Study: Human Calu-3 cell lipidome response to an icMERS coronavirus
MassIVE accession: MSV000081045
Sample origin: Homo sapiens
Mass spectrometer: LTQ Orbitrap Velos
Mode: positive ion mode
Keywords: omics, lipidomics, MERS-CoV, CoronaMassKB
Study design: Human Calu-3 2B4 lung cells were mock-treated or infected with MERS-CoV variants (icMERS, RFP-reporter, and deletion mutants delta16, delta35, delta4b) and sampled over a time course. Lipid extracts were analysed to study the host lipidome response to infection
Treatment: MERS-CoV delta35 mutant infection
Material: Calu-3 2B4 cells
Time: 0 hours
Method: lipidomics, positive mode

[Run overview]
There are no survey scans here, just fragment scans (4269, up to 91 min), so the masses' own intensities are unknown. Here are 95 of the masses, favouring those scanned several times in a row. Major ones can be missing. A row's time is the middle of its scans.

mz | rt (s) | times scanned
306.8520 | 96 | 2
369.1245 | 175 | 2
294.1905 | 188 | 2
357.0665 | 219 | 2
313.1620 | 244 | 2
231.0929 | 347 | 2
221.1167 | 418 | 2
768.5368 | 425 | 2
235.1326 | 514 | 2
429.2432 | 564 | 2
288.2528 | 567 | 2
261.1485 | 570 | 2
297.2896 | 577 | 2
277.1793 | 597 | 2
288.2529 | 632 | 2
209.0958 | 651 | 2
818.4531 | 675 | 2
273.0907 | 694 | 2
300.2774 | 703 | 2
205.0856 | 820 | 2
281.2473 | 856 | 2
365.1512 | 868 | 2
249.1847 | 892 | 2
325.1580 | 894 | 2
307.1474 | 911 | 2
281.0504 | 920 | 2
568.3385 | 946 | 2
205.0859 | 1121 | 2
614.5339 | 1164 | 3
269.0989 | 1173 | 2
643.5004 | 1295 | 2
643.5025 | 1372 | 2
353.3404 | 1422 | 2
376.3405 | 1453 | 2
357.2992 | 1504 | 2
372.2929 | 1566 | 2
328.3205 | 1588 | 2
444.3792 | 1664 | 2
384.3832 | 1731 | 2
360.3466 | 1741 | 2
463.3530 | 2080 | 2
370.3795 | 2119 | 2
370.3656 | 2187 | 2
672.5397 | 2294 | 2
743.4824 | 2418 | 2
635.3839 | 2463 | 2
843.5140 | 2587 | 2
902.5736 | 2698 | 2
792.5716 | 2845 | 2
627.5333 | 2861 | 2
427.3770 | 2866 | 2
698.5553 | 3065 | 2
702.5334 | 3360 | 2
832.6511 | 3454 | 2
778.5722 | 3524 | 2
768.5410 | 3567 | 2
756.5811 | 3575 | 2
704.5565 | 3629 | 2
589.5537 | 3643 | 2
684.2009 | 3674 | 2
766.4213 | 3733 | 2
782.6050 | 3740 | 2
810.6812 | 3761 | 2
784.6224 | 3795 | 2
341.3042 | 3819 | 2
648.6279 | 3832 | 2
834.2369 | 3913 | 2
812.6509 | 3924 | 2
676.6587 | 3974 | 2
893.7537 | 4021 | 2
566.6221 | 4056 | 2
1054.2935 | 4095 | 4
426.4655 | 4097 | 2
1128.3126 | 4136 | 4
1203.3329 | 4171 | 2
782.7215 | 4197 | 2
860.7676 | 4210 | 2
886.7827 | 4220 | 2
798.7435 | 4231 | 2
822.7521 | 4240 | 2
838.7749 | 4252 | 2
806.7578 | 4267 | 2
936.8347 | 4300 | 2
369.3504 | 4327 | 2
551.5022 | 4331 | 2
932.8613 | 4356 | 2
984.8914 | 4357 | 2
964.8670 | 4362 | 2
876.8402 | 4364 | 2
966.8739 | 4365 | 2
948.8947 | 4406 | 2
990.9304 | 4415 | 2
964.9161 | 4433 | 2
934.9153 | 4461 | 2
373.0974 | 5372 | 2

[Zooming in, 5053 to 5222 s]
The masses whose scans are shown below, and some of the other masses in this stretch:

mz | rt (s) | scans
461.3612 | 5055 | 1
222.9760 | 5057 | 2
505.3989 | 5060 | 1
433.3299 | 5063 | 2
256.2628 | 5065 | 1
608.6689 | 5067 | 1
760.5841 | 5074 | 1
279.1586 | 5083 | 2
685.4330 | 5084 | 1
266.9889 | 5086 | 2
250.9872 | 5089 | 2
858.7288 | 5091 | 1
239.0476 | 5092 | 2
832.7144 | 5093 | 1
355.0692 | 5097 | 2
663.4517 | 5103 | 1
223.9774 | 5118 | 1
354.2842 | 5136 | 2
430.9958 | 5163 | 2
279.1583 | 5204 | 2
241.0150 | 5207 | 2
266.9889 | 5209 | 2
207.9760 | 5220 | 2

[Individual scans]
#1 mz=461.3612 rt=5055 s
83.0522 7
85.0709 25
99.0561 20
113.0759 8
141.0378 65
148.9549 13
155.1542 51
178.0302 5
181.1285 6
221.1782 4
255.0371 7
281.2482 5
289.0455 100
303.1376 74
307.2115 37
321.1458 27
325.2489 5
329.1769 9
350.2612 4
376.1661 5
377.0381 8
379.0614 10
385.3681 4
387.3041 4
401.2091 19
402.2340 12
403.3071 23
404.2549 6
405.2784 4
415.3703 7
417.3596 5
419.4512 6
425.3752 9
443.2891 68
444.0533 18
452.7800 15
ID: Best ion formula, uncertain: C29H49O4+. This scan alone may not settle the call. Some main peaks are unassigned, so the spectrum may be mixed.

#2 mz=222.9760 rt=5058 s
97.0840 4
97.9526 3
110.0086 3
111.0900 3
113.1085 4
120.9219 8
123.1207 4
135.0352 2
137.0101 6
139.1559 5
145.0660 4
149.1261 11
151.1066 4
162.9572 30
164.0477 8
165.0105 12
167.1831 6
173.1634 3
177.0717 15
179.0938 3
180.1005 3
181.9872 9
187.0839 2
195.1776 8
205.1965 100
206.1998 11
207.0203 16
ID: Reads as inorganic or metal-containing ion. This scan alone may not settle the call.

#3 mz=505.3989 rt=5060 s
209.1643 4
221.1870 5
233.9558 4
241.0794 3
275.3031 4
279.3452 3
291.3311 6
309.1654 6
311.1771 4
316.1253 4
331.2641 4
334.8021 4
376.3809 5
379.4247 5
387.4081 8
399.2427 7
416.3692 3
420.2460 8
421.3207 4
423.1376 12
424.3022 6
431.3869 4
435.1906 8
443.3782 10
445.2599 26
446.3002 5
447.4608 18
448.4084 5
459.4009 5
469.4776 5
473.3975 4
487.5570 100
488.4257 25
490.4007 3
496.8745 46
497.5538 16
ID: Best ion formula, uncertain: C30H53N2O4+. This scan alone may not settle the call. Some main peaks are unassigned, so the spectrum may be mixed.

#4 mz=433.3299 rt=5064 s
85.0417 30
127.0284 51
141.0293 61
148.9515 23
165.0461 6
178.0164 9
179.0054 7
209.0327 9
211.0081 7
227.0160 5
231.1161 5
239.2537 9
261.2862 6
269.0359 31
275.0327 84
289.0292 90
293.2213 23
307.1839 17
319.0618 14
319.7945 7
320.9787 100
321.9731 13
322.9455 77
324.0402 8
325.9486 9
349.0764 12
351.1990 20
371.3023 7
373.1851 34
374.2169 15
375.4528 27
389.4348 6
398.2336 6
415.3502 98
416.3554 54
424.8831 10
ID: Best ion formula, uncertain: C27H45O4+. Some main peaks are unassigned, so the spectrum may be mixed.

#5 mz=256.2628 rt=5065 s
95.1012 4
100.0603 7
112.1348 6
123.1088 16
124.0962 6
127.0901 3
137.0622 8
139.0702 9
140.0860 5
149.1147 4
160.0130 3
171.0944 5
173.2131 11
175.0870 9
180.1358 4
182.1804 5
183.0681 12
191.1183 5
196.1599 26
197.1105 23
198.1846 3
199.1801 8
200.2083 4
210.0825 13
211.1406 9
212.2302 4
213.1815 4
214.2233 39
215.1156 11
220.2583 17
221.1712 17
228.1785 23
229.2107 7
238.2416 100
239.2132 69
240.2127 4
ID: Best ion formula, uncertain: C16H34NO+.

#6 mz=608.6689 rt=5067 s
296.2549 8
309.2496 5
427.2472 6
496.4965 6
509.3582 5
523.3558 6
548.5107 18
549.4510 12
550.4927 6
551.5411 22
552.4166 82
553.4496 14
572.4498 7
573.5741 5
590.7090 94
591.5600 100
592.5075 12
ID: Best ion formula, uncertain: C41H86NO+. This scan alone may not settle the call.

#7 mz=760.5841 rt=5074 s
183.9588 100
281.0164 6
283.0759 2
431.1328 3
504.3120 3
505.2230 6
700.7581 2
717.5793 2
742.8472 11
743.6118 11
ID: The ion is C42H83NO8P+. This scan alone may not settle the call. Some main peaks are unassigned, so the spectrum may be mixed.

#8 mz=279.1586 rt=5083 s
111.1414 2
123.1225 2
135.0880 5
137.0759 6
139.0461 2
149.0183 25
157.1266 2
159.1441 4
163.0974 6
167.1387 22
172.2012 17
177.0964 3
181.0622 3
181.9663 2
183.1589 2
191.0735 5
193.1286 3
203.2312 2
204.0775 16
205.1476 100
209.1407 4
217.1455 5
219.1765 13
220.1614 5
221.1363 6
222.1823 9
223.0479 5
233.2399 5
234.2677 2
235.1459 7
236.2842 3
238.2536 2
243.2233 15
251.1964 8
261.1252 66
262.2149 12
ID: The ion is C16H23O4+. This scan alone may not settle the call. Some main peaks are unassigned, so the spectrum may be mixed.

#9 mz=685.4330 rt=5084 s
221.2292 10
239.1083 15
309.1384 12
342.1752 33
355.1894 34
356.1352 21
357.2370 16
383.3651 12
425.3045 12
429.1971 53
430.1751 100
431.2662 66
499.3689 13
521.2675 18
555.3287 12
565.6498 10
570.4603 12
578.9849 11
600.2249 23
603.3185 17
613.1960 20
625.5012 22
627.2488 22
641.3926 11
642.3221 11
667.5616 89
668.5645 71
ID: The ion is C42H63NaO4P+. This ion alone may not settle the call.

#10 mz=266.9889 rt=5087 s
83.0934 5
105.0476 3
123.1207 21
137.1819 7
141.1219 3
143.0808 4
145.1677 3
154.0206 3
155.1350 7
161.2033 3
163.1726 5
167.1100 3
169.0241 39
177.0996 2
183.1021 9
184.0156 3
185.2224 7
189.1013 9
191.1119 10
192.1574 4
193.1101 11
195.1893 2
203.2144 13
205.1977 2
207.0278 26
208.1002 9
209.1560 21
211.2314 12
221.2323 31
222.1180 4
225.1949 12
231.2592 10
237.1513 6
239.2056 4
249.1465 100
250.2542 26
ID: Reads as inorganic or metal-containing ion. This scan alone may not settle the call.

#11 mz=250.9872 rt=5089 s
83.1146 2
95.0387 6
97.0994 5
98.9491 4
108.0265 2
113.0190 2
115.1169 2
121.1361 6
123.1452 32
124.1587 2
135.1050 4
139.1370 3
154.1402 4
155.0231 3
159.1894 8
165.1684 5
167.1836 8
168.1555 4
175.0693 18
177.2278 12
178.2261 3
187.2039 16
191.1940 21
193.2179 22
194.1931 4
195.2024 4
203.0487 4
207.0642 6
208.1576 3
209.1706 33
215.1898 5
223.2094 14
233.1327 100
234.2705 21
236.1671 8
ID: Reads as inorganic or metal-containing ion. This scan alone may not settle the call.

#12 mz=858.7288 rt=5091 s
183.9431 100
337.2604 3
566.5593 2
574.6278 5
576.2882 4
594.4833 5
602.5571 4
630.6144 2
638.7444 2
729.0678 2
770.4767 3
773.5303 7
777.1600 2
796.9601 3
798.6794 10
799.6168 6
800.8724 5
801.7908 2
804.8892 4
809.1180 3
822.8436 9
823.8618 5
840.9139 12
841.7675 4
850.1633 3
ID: Best ion formula, uncertain: C50H101NO7P+. This scan alone may not settle the call. Some main peaks are unassigned, so the spectrum may be mixed.

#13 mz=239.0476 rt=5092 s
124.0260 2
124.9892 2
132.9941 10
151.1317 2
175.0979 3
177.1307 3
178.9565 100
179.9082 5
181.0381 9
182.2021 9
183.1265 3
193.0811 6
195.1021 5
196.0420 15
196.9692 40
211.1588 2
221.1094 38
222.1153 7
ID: Best ion formula, uncertain: C10H11N2O3S+. This scan alone may not settle the call. Some main peaks are unassigned, so the spectrum may be mixed.

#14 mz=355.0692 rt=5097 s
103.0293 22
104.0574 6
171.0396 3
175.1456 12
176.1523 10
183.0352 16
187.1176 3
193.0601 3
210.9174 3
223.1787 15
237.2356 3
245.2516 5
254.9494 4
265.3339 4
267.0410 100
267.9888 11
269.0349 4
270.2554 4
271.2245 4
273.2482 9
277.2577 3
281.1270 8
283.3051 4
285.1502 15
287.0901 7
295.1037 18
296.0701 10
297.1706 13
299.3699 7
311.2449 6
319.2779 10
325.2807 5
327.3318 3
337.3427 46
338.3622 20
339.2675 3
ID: Reads as siloxane background ion. This scan alone may not settle the call.

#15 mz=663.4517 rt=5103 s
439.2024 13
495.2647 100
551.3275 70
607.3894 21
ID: Tentatively Tris(2,4-di-tert-butylphenyl)phosphate, CC(C)(C)c1ccc(OP(=O)(Oc2ccc(C(C)(C)C)cc2C(C)(C)C)Oc2ccc(C(C)(C)C)cc2C(C)(C)C)c(C(C)(C)C)c1 (C42H63O4P, [M+H]+). Class: Organic phosphoric acids and derivatives.
Peak assignments: 607.3894: C38H56O4P+ (C4H8 lost); 551.3275: C34H48O4P+; 495.2647: C30H40O4P+; 439.2024: C26H32O4P+
Possible structures for C42H63O4P [M+H]+ (probability): Tris(2,4-di-tert-butylphenyl)phosphate, CC(C)(C)c1ccc(OP(=O)(Oc2ccc(C(C)(C)C)cc2C(C)(C)C)Oc2ccc(C(C)(C)C)cc2C(C)(C)C)c(C(C)(C)C)c1 54%; tris(3,5-ditert-butylphenyl) phosphate, CC(C)(C)c1cc(OP(=O)(Oc2cc(C(C)(C)C)cc(C(C)(C)C)c2)Oc2cc(C(C)(C)C)cc(C(C)(C)C)c2)cc(C(C)(C)C)c1 4%; not listed 42%

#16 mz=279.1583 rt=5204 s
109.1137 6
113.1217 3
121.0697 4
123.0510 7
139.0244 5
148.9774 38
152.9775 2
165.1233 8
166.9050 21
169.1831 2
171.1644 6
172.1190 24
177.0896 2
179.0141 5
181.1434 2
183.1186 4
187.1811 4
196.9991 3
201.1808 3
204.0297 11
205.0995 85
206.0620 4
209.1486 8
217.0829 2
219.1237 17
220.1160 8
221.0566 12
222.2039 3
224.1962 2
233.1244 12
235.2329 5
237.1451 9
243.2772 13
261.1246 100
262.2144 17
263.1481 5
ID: Fragments with one fitting formula: 172.1190 C6H14N5O+.

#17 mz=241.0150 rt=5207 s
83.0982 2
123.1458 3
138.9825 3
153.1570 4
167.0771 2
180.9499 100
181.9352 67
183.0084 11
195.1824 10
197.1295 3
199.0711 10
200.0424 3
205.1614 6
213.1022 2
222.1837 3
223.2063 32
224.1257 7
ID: Reads as inorganic or metal-containing ion.

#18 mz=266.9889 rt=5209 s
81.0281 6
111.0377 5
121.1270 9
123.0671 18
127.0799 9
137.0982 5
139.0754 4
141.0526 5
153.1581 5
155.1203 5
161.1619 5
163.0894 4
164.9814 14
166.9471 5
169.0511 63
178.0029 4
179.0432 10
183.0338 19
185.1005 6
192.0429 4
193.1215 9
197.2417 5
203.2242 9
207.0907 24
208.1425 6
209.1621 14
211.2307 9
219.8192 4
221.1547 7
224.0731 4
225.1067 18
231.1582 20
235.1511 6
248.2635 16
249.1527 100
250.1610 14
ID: Reads as inorganic or metal-containing ion. This scan alone may not settle the call.

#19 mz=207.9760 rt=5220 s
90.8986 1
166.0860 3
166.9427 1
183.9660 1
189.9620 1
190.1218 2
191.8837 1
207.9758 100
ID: Reads as inorganic or metal-containing ion.

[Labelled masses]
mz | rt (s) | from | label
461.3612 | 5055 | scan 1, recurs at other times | tentatively C29H49O4+ (the spectrum may be mixed) (perhaps background, or a peak's tail)
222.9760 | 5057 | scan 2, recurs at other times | probably an inorganic or metal-containing ion (perhaps background, or a peak's tail)
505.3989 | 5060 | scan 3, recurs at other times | tentatively C30H53N2O4+ (the spectrum may be mixed) (perhaps background, or a peak's tail)
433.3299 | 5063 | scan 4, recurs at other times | tentatively C27H45O4+ (the spectrum may be mixed) (perhaps background, or a peak's tail)
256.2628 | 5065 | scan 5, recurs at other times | tentatively C16H34NO+ (perhaps background, or a peak's tail)
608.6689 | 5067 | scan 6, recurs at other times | tentatively C41H86NO+ (perhaps background, or a peak's tail)
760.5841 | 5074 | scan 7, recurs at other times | probably C42H83NO8P+ (the spectrum may be mixed) (perhaps background, or a peak's tail)
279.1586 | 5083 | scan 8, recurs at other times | probably C16H23O4+ (the spectrum may be mixed) (perhaps background, or a peak's tail)
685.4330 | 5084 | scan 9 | probably C42H63NaO4P+
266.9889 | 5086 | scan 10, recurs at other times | probably an inorganic or metal-containing ion (perhaps background, or a peak's tail)
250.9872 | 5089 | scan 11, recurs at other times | probably an inorganic or metal-containing ion (perhaps background, or a peak's tail)
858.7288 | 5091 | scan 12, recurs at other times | tentatively C50H101NO7P+ (the spectrum may be mixed) (perhaps background, or a peak's tail)
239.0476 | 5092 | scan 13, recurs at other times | tentatively C10H11N2O3S+ (the spectrum may be mixed) (perhaps background, or a peak's tail)
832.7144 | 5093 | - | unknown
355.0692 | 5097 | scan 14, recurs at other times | probably a siloxane background ion (perhaps background, or a peak's tail)
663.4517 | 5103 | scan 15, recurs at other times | tentatively Tris(2,4-di-tert-butylphenyl)phosphate, C42H63O4P [M+H]+, usually a lab contaminant (perhaps background, or a peak's tail)
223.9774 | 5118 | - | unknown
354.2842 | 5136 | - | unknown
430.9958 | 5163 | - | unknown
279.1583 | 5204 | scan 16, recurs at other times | unknown (perhaps background, or a peak's tail)
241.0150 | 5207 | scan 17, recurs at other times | probably an inorganic or metal-containing ion (perhaps background, or a peak's tail)
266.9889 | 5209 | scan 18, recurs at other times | probably an inorganic or metal-containing ion (perhaps background, or a peak's tail)
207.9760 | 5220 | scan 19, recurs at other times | probably an inorganic or metal-containing ion (perhaps background, or a peak's tail)